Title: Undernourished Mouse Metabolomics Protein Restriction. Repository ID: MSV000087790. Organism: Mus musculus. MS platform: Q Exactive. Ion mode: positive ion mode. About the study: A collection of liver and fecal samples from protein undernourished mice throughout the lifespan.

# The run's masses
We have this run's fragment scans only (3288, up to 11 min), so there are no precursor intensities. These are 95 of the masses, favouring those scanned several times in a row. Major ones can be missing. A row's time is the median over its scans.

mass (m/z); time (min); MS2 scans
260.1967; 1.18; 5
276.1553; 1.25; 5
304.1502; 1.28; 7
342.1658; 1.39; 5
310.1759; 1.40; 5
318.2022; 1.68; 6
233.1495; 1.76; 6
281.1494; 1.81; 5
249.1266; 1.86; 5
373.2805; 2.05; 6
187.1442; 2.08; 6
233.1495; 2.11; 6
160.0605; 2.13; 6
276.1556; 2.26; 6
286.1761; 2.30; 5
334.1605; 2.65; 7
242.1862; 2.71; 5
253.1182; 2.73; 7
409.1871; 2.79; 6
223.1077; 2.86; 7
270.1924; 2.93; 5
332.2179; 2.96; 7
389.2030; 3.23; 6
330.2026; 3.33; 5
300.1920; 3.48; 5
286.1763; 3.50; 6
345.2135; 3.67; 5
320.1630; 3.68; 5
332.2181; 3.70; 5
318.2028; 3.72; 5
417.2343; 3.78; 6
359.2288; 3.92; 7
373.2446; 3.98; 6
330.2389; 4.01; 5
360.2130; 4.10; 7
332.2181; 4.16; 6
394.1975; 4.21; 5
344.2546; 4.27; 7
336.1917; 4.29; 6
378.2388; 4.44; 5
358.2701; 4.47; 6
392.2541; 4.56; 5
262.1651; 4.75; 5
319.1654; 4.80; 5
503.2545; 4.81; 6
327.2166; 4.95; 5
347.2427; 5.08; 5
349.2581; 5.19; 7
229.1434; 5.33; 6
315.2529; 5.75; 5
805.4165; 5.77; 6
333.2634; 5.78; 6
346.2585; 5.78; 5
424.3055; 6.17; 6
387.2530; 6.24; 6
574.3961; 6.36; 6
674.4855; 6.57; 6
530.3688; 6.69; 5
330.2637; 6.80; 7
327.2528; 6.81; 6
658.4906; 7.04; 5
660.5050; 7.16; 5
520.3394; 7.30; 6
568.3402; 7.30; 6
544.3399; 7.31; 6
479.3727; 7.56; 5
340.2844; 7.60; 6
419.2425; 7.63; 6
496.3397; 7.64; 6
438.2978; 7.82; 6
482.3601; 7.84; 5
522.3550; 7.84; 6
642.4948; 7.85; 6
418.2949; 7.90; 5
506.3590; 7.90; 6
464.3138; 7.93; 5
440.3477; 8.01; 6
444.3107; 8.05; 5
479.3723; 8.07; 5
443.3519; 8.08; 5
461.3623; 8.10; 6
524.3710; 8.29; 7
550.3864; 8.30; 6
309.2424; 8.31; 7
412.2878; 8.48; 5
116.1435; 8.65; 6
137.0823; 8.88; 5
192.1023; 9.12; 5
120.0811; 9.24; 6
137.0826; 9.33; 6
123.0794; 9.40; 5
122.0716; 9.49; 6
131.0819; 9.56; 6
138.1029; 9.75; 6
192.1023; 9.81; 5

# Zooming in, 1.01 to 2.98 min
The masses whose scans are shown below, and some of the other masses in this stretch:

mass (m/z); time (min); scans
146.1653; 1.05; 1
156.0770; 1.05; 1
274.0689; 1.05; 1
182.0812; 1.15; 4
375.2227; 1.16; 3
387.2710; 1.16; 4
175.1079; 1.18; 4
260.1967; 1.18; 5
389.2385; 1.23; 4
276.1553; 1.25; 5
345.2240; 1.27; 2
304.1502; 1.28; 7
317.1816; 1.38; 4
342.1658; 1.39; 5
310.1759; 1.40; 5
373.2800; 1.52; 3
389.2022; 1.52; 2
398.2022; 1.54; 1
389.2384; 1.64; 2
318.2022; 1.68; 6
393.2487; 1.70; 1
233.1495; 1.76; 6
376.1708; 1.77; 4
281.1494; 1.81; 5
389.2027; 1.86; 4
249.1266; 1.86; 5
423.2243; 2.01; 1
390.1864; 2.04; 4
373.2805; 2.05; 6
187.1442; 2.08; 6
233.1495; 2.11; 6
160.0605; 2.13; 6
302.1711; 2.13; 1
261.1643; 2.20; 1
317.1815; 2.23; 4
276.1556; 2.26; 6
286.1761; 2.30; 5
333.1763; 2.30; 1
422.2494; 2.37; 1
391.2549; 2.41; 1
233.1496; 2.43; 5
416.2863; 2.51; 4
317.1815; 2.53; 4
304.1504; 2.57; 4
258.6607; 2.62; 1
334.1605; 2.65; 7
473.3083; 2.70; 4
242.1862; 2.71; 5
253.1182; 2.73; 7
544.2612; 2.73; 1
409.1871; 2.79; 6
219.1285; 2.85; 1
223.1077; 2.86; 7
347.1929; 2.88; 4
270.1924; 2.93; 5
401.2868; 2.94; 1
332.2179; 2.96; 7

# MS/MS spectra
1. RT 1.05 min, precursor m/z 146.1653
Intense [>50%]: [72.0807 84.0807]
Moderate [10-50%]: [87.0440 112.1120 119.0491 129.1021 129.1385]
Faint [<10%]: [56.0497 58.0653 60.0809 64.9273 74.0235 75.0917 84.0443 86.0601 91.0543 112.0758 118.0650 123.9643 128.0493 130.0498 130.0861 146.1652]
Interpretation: [M+H]+ of C7H19N3, probably spermidine, NCCCCNCCCN. Some main peaks are unassigned, so the spectrum may be mixed.

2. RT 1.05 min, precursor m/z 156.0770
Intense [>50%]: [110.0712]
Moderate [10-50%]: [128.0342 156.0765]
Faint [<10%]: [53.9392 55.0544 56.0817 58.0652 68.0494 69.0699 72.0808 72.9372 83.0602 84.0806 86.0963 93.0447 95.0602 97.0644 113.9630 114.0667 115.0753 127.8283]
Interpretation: [M+H]+ of C6H9N3O2, probably histidine, NC(Cc1c[nH]cn1)C(=O)O. Class: Carboxylic acids and derivatives.
Candidates for C6H9N3O2 [M+H]+, with the chance of each: histidine, NC(Cc1c[nH]cn1)C(=O)O 0.86; other 0.14
Fragment ions: 58.0652 = C3H8N+ (loss of C3H2N2O2); 69.0699 = C5H9+ (loss of CHN3O2); 72.0808 = C4H10N+ (loss of C2N2O2); 83.0602 = C4H7N2+ (*Cc1c[nH]cn1); 93.0447 = C5H5N2+ (loss of CH5NO2); 95.0602 = C5H7N2+ (loss of CH3NO2); 110.0712 = C5H8N3+ histidine immonium; 156.0765 = C6H10N3O2+ precursor

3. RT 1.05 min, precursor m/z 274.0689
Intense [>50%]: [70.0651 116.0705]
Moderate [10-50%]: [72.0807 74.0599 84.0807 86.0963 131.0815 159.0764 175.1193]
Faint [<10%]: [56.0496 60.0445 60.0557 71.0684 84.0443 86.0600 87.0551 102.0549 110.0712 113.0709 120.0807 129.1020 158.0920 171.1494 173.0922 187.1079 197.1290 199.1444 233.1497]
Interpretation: Tentatively Methyl 2-acetamido-2-deoxy-glucopyranoside, COC1OC(CO)C(O)C(O)C1NC(C)=O or a related isomer (C9H17NO6, [M+K]+). Another ion of the same compound would help confirm this.
Fragment ions: 60.0445 = C2H6NO+; 70.0651 = C4H8N+; 72.0807 = C4H10N+; 74.0599 = C3H8NO+; 84.0443 = C4H6NO+; 84.0807 = C5H10N+; 86.0600 = C4H8NO+; 86.0963 = C5H12N+; 116.0705 = C5H10NO2+

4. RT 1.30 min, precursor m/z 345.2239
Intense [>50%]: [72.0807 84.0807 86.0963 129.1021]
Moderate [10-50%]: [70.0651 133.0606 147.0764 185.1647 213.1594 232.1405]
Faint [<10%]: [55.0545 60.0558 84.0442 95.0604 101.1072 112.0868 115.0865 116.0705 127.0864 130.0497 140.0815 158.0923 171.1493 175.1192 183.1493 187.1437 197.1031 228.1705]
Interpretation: Small ions: 140.0815 C6H10N3O+, 130.0497 C5H8NO3+, 129.1021 C6H13N2O+, 116.0705 C5H10NO2+, 115.0865 C5H11N2O+, 112.0868 C5H10N3+, 86.0963 C5H12N+, 84.0807 C5H10N+, 84.0442 C4H6NO+, 72.0807 C4H10N+, 70.0651 C4H8N+. Commonly read as 86.0963 (leucine or isoleucine immonium), 84.0807 (lysine or pipecolate immonium), 70.0651 (proline immonium), though other structures fit. Candidate ion formulas, none certain: C14H29N6O4+ 0.17. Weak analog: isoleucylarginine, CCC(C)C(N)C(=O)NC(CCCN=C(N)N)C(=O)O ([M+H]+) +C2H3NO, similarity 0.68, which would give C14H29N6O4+.

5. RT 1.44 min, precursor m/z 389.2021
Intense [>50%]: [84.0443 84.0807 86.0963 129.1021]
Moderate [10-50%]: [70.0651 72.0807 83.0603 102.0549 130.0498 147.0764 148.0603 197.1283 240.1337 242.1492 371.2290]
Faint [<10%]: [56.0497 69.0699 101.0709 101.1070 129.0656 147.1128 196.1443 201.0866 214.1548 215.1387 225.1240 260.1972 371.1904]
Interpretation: Best ion formula, uncertain: C16H29N4O7+. Another ion of the same compound would help confirm this.
Fragment ions: 56.0497 = C3H6N+; 69.0699 = C5H9+; 70.0651 = C4H8N+; 72.0807 = C4H10N+; 83.0603 = C4H7N2+; 84.0443 = C4H6NO+; 84.0807 = C5H10N+; 86.0963 = C5H12N+; 101.0709 = C4H9N2O+; 102.0549 = C4H8NO2+; 129.0656 = C5H9N2O2+; 129.1021 = C6H13N2O+; 130.0498 = C5H8NO3+; 147.0764 = C5H11N2O3+; 147.1128 = C6H15N2O2+; 148.0603 = C5H10NO4+; 196.1443 = C10H18N3O+; 197.1283 = C10H17N2O2+; 201.0866 = C8H13N2O4+; 214.1548 = C10H20N3O2+; 225.1240 = C11H17N2O3+; 240.1337 = C11H18N3O3+; 242.1492 = C11H20N3O3+

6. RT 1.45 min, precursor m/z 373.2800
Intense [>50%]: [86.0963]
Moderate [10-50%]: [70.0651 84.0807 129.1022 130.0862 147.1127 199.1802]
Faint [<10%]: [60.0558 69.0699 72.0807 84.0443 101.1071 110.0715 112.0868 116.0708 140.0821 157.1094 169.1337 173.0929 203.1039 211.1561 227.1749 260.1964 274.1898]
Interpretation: Putatively isoleucylisoleucyllysine (C18H36N4O4, [M+H]+): CCC(C)C(N)C(=O)NC(C(=O)NC(CCCCN)C(=O)O)C(C)CC Regioisomers cannot be ruled out by MS2. Compound class: Organic Polymers / Polypeptides.
Fragment ions: 70.0651 = C4H8N+; 72.0807 = C4H10N+; 84.0443 = C4H6NO+; 84.0807 = C5H10N+; 86.0963 = C5H12N+; 101.1071 = C5H13N2+; 110.0715 = C5H8N3+; 116.0708 = C5H10NO2+; 129.1022 = C6H13N2O+; 130.0862 = C6H12NO2+; 147.1127 = C6H15N2O2+; 199.1802 = C11H23N2O+; 227.1749 = C12H23N2O2+; 260.1964 = C12H26N3O3+

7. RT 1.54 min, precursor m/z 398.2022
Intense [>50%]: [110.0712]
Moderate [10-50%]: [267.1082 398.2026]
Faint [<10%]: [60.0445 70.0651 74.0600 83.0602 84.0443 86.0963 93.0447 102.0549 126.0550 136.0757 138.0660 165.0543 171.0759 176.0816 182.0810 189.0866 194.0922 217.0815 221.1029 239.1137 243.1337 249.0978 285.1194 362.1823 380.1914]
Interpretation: Likely formula C17H27N5O6 ([M+H]+, ion C17H28N5O6+). Class: Polypeptides.
Candidates for C17H27N5O6 [M+H]+, with the chance of each: CCC(C)C(NC(=O)C(CCC(=O)O)NC(=O)C(N)Cc1cnc[nH]1)C(=O)O 0.08; CC(C)CC(NC(=O)C(CCC(=O)O)NC(=O)C(N)Cc1cnc[nH]1)C(=O)O 0.06; other 0.86
Fragment ions: 83.0602 = C4H7N2+; 84.0443 = C4H6NO+; 93.0447 = C5H5N2+; 110.0712 = C5H8N3+; 126.0550 = C6H8NO2+; 136.0757 = C8H10NO+; 176.0816 = C9H10N3O+; 182.0810 = C9H12NO3+; 189.0866 = C7H13N2O4+; 194.0922 = C9H12N3O2+; 217.0815 = C8H13N2O5+; 221.1029 = C10H13N4O2+; 239.1137 = C10H15N4O3+; 249.0978 = C11H13N4O3+; 267.1082 = C11H15N4O4+; 398.2026 = C17H28N5O6+ precursor

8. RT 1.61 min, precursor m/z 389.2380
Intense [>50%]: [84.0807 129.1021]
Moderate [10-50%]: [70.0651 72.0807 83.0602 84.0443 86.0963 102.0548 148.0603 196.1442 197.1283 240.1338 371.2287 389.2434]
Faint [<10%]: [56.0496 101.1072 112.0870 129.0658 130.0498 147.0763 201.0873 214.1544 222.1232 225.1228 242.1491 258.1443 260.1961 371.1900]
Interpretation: Tentatively glutamylleucyllysine, CC(C)CC(NC(=O)C(N)CCC(=O)O)C(=O)NC(CCCCN)C(=O)O or a related isomer (C17H32N4O6, [M+H]+). Class: Polypeptides.
Candidates for C17H32N4O6 [M+H]+, with the chance of each: glutamylleucyllysine, CC(C)CC(NC(=O)C(N)CCC(=O)O)C(=O)NC(CCCCN)C(=O)O 0.21; leucylglutamyllysine, CC(C)CC(N)C(=O)NC(CCC(=O)O)C(=O)NC(CCCCN)C(=O)O 0.09; glutamylisoleucyllysine, CCC(C)C(NC(=O)C(N)CCC(=O)O)C(=O)NC(CCCCN)C(=O)O 0.06; IEK, CCC(C)C(N)C(=O)NC(CCC(=O)O)C(=O)NC(CCCCN)C(=O)O 0.04; other 0.60
Fragment ions: 56.0496 = C3H6N+; 70.0651 = C4H8N+; 72.0807 = C4H10N+; 83.0602 = C4H7N2+; 84.0443 = C4H6NO+; 84.0807 = C5H10N+; 86.0963 = C5H12N+; 102.0548 = C4H8NO2+; 112.0870 = C5H10N3+; 129.0658 = C5H9N2O2+; 129.1021 = C6H13N2O+; 130.0498 = C5H8NO3+; 147.0763 = C5H11N2O3+; 148.0603 = C5H10NO4+; 196.1442 = C10H18N3O+; 197.1283 = C10H17N2O2+; 201.0873 = C8H13N2O4+; 214.1544 = C10H20N3O2+; 240.1338 = C11H18N3O3+; 242.1491 = C11H20N3O3+; 258.1443 = C11H20N3O4+; 260.1961 = C12H26N3O3+; 371.2287 = C17H31N4O5+ (loss of H2O); 389.2434 = C17H33N4O6+ precursor

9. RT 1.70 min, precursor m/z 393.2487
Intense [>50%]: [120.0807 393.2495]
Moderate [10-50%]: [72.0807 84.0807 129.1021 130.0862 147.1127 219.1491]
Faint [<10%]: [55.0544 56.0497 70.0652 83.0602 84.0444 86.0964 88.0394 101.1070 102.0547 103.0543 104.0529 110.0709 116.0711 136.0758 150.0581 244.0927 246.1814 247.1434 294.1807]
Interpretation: Tentatively valylphenylalanyllysine, CC(C)C(N)C(=O)NC(Cc1ccccc1)C(=O)NC(CCCCN)C(=O)O or a related isomer (C20H32N4O4, [M+H]+). Class: Polypeptides.
Fragment ions: 70.0652 = C4H8N+; 72.0807 = C4H10N+; 84.0807 = C5H10N+; 120.0807 = C8H10N+; 129.1021 = C6H13N2O+; 130.0862 = C6H12NO2+; 147.1127 = C6H15N2O2+; 219.1491 = C13H19N2O+; 247.1434 = C14H19N2O2+; 294.1807 = C15H24N3O3+ (loss of C5H9NO); 393.2495 = C20H33N4O4+ precursor

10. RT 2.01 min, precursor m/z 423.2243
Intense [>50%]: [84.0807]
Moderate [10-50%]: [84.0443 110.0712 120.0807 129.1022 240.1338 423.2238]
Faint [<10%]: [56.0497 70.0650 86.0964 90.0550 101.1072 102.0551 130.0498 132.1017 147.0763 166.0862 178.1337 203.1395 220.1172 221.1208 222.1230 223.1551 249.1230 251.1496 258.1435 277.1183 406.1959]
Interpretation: Tentatively glutamylphenylalanyllysine, NCCCCC(NC(=O)C(Cc1ccccc1)NC(=O)C(N)CCC(=O)O)C(=O)O or a related isomer (C20H30N4O6, [M+H]+).
Fragment ions: 70.0650 = C4H8N+; 84.0443 = C4H6NO+; 84.0807 = C5H10N+; 86.0964 = C5H12N+; 110.0712 = C5H8N3+; 120.0807 = C8H10N+; 129.1022 = C6H13N2O+; 130.0498 = C5H8NO3+; 147.0763 = C5H11N2O3+; 178.1337 = C10H16N3+; 220.1172 = C9H18NO5+; 223.1551 = C11H19N4O+; 240.1338 = C11H18N3O3+; 277.1183 = C14H17N2O4+; 423.2238 = C20H31N4O6+ precursor

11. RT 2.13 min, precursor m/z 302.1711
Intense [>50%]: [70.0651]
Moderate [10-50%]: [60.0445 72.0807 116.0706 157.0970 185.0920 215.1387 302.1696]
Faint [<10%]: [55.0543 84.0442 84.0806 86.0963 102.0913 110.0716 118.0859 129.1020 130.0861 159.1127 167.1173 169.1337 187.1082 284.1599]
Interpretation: Likely Ser-Pro-Val, CC(C)C(NC(=O)C1CCCN1C(=O)C(N)CO)C(=O)O or a close isomer (C13H23N3O5, [M+H]+). Class: Carboxylic acids and derivatives.
Fragment ions: 60.0445 = C2H6NO+; 70.0651 = C4H8N+; 72.0807 = C4H10N+; 84.0806 = C5H10N+; 86.0963 = C5H12N+; 116.0706 = C5H10NO2+; 157.0970 = C7H13N2O2+; 185.0920 = C8H13N2O3+; 215.1387 = C10H19N2O3+ (loss of C3H5NO2); 302.1696 = C13H24N3O5+ precursor

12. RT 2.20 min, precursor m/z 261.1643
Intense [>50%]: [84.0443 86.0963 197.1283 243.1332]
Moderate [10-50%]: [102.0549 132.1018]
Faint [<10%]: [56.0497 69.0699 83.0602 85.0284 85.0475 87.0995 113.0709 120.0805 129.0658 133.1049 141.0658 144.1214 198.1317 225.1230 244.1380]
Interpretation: Best ion formula, uncertain: C11H22N3O4+. What was isolated is the M+1 isotope of that ion.

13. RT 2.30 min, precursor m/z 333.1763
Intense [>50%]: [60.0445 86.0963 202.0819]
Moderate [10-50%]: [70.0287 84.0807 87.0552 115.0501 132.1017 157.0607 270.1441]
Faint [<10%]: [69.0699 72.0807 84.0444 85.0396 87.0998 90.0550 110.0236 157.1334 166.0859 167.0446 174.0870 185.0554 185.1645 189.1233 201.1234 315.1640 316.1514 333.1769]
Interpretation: Tentatively Ser-Asn-Ile, CCC(C)C(NC(=O)C(CC(N)=O)NC(=O)C(N)CO)C(=O)O or a related isomer (C13H24N4O6, [M+H]+). Class: Carboxylic acids and derivatives.
Candidates for C13H24N4O6 [M+H]+, with the chance of each: Ser-Asn-Ile, CCC(C)C(NC(=O)C(CC(N)=O)NC(=O)C(N)CO)C(=O)O 0.19; Ser-Asn-Leu, CC(C)CC(NC(=O)C(CC(N)=O)NC(=O)C(N)CO)C(=O)O 0.04; other 0.77
Fragment ions: 60.0445 = C2H6NO+; 69.0699 = C5H9+; 70.0287 = C3H4NO+; 72.0807 = C4H10N+; 84.0444 = C4H6NO+; 84.0807 = C5H10N+; 85.0396 = C3H5N2O+; 86.0963 = C5H12N+; 87.0552 = C3H7N2O+; 90.0550 = C3H8NO2+; 110.0236 = C5H4NO2+; 115.0501 = C4H7N2O2+; 132.1017 = C6H14NO2+; 157.0607 = C6H9N2O3+; 157.1334 = C8H17N2O+; 166.0859 = C9H12NO2+; 167.0446 = C7H7N2O3+; 174.0870 = C6H12N3O3+; 185.0554 = C7H9N2O4+; 185.1645 = C10H21N2O+; 189.1233 = C8H17N2O3+; 201.1234 = C9H17N2O3+; 202.0819 = C7H12N3O4+; 270.1441 = C12H20N3O4+ (loss of CH5NO2); 333.1769 = C13H25N4O6+ precursor

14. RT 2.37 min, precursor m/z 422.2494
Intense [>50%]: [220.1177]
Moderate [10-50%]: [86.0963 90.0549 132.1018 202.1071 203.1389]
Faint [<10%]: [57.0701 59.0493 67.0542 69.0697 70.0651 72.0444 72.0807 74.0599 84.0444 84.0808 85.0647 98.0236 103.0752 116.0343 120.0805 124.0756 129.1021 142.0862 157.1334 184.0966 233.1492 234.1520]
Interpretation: Best ion formula, uncertain: C18H36N3O8+. This spectrum alone may not be enough to confirm it.
Fragment ions: 70.0651 = C4H8N+; 72.0444 = C3H6NO+; 72.0807 = C4H10N+; 74.0599 = C3H8NO+; 84.0808 = C5H10N+; 86.0963 = C5H12N+; 90.0549 = C3H8NO2+; 98.0236 = C4H4NO2+; 103.0752 = C5H11O2+; 116.0343 = C4H6NO3+; 124.0756 = C7H10NO+; 132.1018 = C6H14NO2+; 157.1334 = C8H17N2O+; 184.0966 = C9H14NO3+; 202.1071 = C9H16NO4+; 203.1389 = C9H19N2O3+; 220.1177 = C9H18NO5+

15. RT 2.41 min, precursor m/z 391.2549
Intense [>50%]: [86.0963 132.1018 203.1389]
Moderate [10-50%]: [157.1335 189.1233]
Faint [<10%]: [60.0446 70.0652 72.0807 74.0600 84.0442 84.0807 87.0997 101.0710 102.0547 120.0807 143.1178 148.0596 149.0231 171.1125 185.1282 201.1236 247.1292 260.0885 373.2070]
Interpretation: Candidate ion formulas, none certain: C17H35N4O6+ 0.89. If right, neutral C17H34N4O6, [M+H]+. Assuming C17H35N4O6+: assigned ions: 203.1389 C9H19N2O3+, 189.1233 C8H17N2O3+, 157.1335 C8H17N2O+, 143.1178 C7H15N2O+, 132.1018 C6H14NO2+, 86.0963 C5H12N+, 72.0807 C4H10N+, 70.0652 C4H8N+.

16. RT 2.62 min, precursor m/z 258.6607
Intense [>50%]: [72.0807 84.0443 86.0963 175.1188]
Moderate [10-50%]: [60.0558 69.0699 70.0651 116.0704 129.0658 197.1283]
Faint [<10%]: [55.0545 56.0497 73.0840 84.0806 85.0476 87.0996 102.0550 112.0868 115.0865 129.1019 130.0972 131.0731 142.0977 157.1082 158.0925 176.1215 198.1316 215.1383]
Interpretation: Small ions: 55.0545 C4H7+.

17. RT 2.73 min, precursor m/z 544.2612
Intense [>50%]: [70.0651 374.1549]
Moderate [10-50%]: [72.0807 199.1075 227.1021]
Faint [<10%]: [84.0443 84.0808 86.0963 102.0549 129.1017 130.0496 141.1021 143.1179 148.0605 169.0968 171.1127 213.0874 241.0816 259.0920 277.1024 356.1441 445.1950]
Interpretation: Tentatively CC(NC(=O)C(N)C(C)C)C(=O)N1CCCC1C(=O)NC(CCC(=O)O)C(=O)NC(CCC(=O)O)C(=O)O or a related isomer (C23H37N5O10, [M+H]+). Class: Polypeptides.
Fragment ions: 70.0651 = C4H8N+; 72.0807 = C4H10N+; 84.0443 = C4H6NO+; 130.0496 = C5H8NO3+; 199.1075 = C9H15N2O3+; 227.1021 = C10H15N2O4+; 241.0816 = C10H13N2O5+; 259.0920 = C10H15N2O6+; 374.1549 = C15H24N3O8+

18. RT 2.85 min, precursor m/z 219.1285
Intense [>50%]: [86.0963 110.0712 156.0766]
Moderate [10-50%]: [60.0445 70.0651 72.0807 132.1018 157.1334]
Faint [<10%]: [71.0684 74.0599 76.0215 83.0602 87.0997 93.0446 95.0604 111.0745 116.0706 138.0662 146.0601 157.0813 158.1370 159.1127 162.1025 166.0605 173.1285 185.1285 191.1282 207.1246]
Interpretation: Small ions: 157.1334 C8H17N2O+, 86.0963 C5H12N+, 72.0807 C4H10N+, 70.0651 C4H8N+, 60.0445 C2H6NO+. Commonly read as 86.0963 (leucine or isoleucine immonium), 70.0651 (proline immonium), though other structures fit.

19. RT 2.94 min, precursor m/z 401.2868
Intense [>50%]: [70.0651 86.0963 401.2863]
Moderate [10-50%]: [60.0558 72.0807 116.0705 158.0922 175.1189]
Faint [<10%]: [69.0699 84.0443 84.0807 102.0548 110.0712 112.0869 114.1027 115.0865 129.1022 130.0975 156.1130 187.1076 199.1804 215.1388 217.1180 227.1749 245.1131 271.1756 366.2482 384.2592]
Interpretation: [M+H]+ of C18H36N6O4: isoleucylleucylarginine, CCC(C)C(N)C(=O)NC(CC(C)C)C(=O)NC(CCCN=C(N)N)C(=O)O, or an isomer much like it. Class: Polypeptides.
Fragment ions: 70.0651 = C4H8N+; 72.0807 = C4H10N+; 84.0443 = C4H6NO+; 84.0807 = C5H10N+; 86.0963 = C5H12N+; 112.0869 = C5H10N3+; 115.0865 = C5H11N2O+; 116.0705 = C5H10NO2+; 129.1022 = C6H13N2O+; 130.0975 = C5H12N3O+; 156.1130 = C7H14N3O+; 158.0922 = C6H12N3O2+; 175.1189 = C6H15N4O2+; 187.1076 = C8H15N2O3+; 199.1804 = C11H23N2O+; 215.1388 = C10H19N2O3+; 271.1756 = C12H23N4O3+; 401.2863 = C18H37N6O4+ precursor

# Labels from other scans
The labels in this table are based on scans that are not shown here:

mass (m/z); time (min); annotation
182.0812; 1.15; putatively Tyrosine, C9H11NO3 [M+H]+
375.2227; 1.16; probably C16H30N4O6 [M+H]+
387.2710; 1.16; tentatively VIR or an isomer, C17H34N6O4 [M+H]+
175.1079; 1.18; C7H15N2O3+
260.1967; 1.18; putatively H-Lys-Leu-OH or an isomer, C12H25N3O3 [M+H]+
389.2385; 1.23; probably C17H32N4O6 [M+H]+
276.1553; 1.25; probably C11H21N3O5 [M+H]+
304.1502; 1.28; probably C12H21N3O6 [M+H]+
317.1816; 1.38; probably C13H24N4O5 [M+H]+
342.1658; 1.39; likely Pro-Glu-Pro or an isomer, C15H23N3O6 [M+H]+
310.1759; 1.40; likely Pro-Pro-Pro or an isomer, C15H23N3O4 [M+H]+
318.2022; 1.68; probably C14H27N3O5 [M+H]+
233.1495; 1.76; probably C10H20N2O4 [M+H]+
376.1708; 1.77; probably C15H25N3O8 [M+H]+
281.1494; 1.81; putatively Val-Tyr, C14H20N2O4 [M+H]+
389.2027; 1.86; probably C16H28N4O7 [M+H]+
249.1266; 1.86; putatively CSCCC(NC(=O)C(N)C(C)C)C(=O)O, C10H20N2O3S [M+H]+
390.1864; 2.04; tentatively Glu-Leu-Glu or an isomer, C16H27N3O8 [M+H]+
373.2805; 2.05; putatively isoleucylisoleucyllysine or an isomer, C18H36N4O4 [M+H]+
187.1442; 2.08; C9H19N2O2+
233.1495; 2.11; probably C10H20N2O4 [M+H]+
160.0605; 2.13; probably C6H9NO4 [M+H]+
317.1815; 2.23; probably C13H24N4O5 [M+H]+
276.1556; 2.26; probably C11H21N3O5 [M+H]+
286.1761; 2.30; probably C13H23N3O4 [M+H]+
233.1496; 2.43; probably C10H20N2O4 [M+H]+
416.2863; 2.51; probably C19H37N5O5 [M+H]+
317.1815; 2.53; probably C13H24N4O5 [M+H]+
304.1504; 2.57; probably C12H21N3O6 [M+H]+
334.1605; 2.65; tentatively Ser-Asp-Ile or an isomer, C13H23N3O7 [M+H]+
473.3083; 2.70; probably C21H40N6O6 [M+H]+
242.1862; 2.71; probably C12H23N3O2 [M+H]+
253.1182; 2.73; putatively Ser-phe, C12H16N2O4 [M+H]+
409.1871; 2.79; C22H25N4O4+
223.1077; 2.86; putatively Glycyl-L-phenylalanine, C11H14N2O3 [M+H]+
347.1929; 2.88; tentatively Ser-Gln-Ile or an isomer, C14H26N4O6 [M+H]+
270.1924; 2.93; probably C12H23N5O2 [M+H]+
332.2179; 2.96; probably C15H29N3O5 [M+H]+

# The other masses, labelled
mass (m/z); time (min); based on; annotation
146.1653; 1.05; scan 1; likely spermidine, C7H19N3 [M+H]+ (the spectrum may be mixed)
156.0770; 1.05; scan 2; likely histidine, C6H9N3O2 [M+H]+
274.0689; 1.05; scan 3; tentatively Methyl 2-acetamido-2-deoxy-glucopyranoside or an isomer, C9H17NO6 [M+K]+
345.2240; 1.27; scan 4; unknown
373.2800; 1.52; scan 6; putatively isoleucylisoleucyllysine or an isomer, C18H36N4O4 [M+H]+
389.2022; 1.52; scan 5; tentatively C16H29N4O7+
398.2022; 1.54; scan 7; probably C17H27N5O6 [M+H]+
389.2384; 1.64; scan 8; tentatively glutamylleucyllysine or an isomer, C17H32N4O6 [M+H]+
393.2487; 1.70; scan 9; tentatively valylphenylalanyllysine or an isomer, C20H32N4O4 [M+H]+
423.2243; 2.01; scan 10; tentatively glutamylphenylalanyllysine or an isomer, C20H30N4O6 [M+H]+
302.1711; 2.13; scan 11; likely Ser-Pro-Val or an isomer, C13H23N3O5 [M+H]+
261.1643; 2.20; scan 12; perhaps an isotope peak of C11H22N3O4+
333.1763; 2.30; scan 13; tentatively Ser-Asn-Ile or an isomer, C13H24N4O6 [M+H]+
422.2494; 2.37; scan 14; tentatively C18H36N3O8+
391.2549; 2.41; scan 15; unknown
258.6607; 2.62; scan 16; unknown
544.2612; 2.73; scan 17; tentatively CC(NC(=O)C(N)C(C)C)C(=O)N1CCCC1C(=O)NC(CCC(=O)O)C(=O)NC(CCC(=O)O)C(=O)O or an isomer, C23H37N5O10 [M+H]+
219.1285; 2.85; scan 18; unknown
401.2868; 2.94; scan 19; isoleucylleucylarginine or an isomer, C18H36N6O4 [M+H]+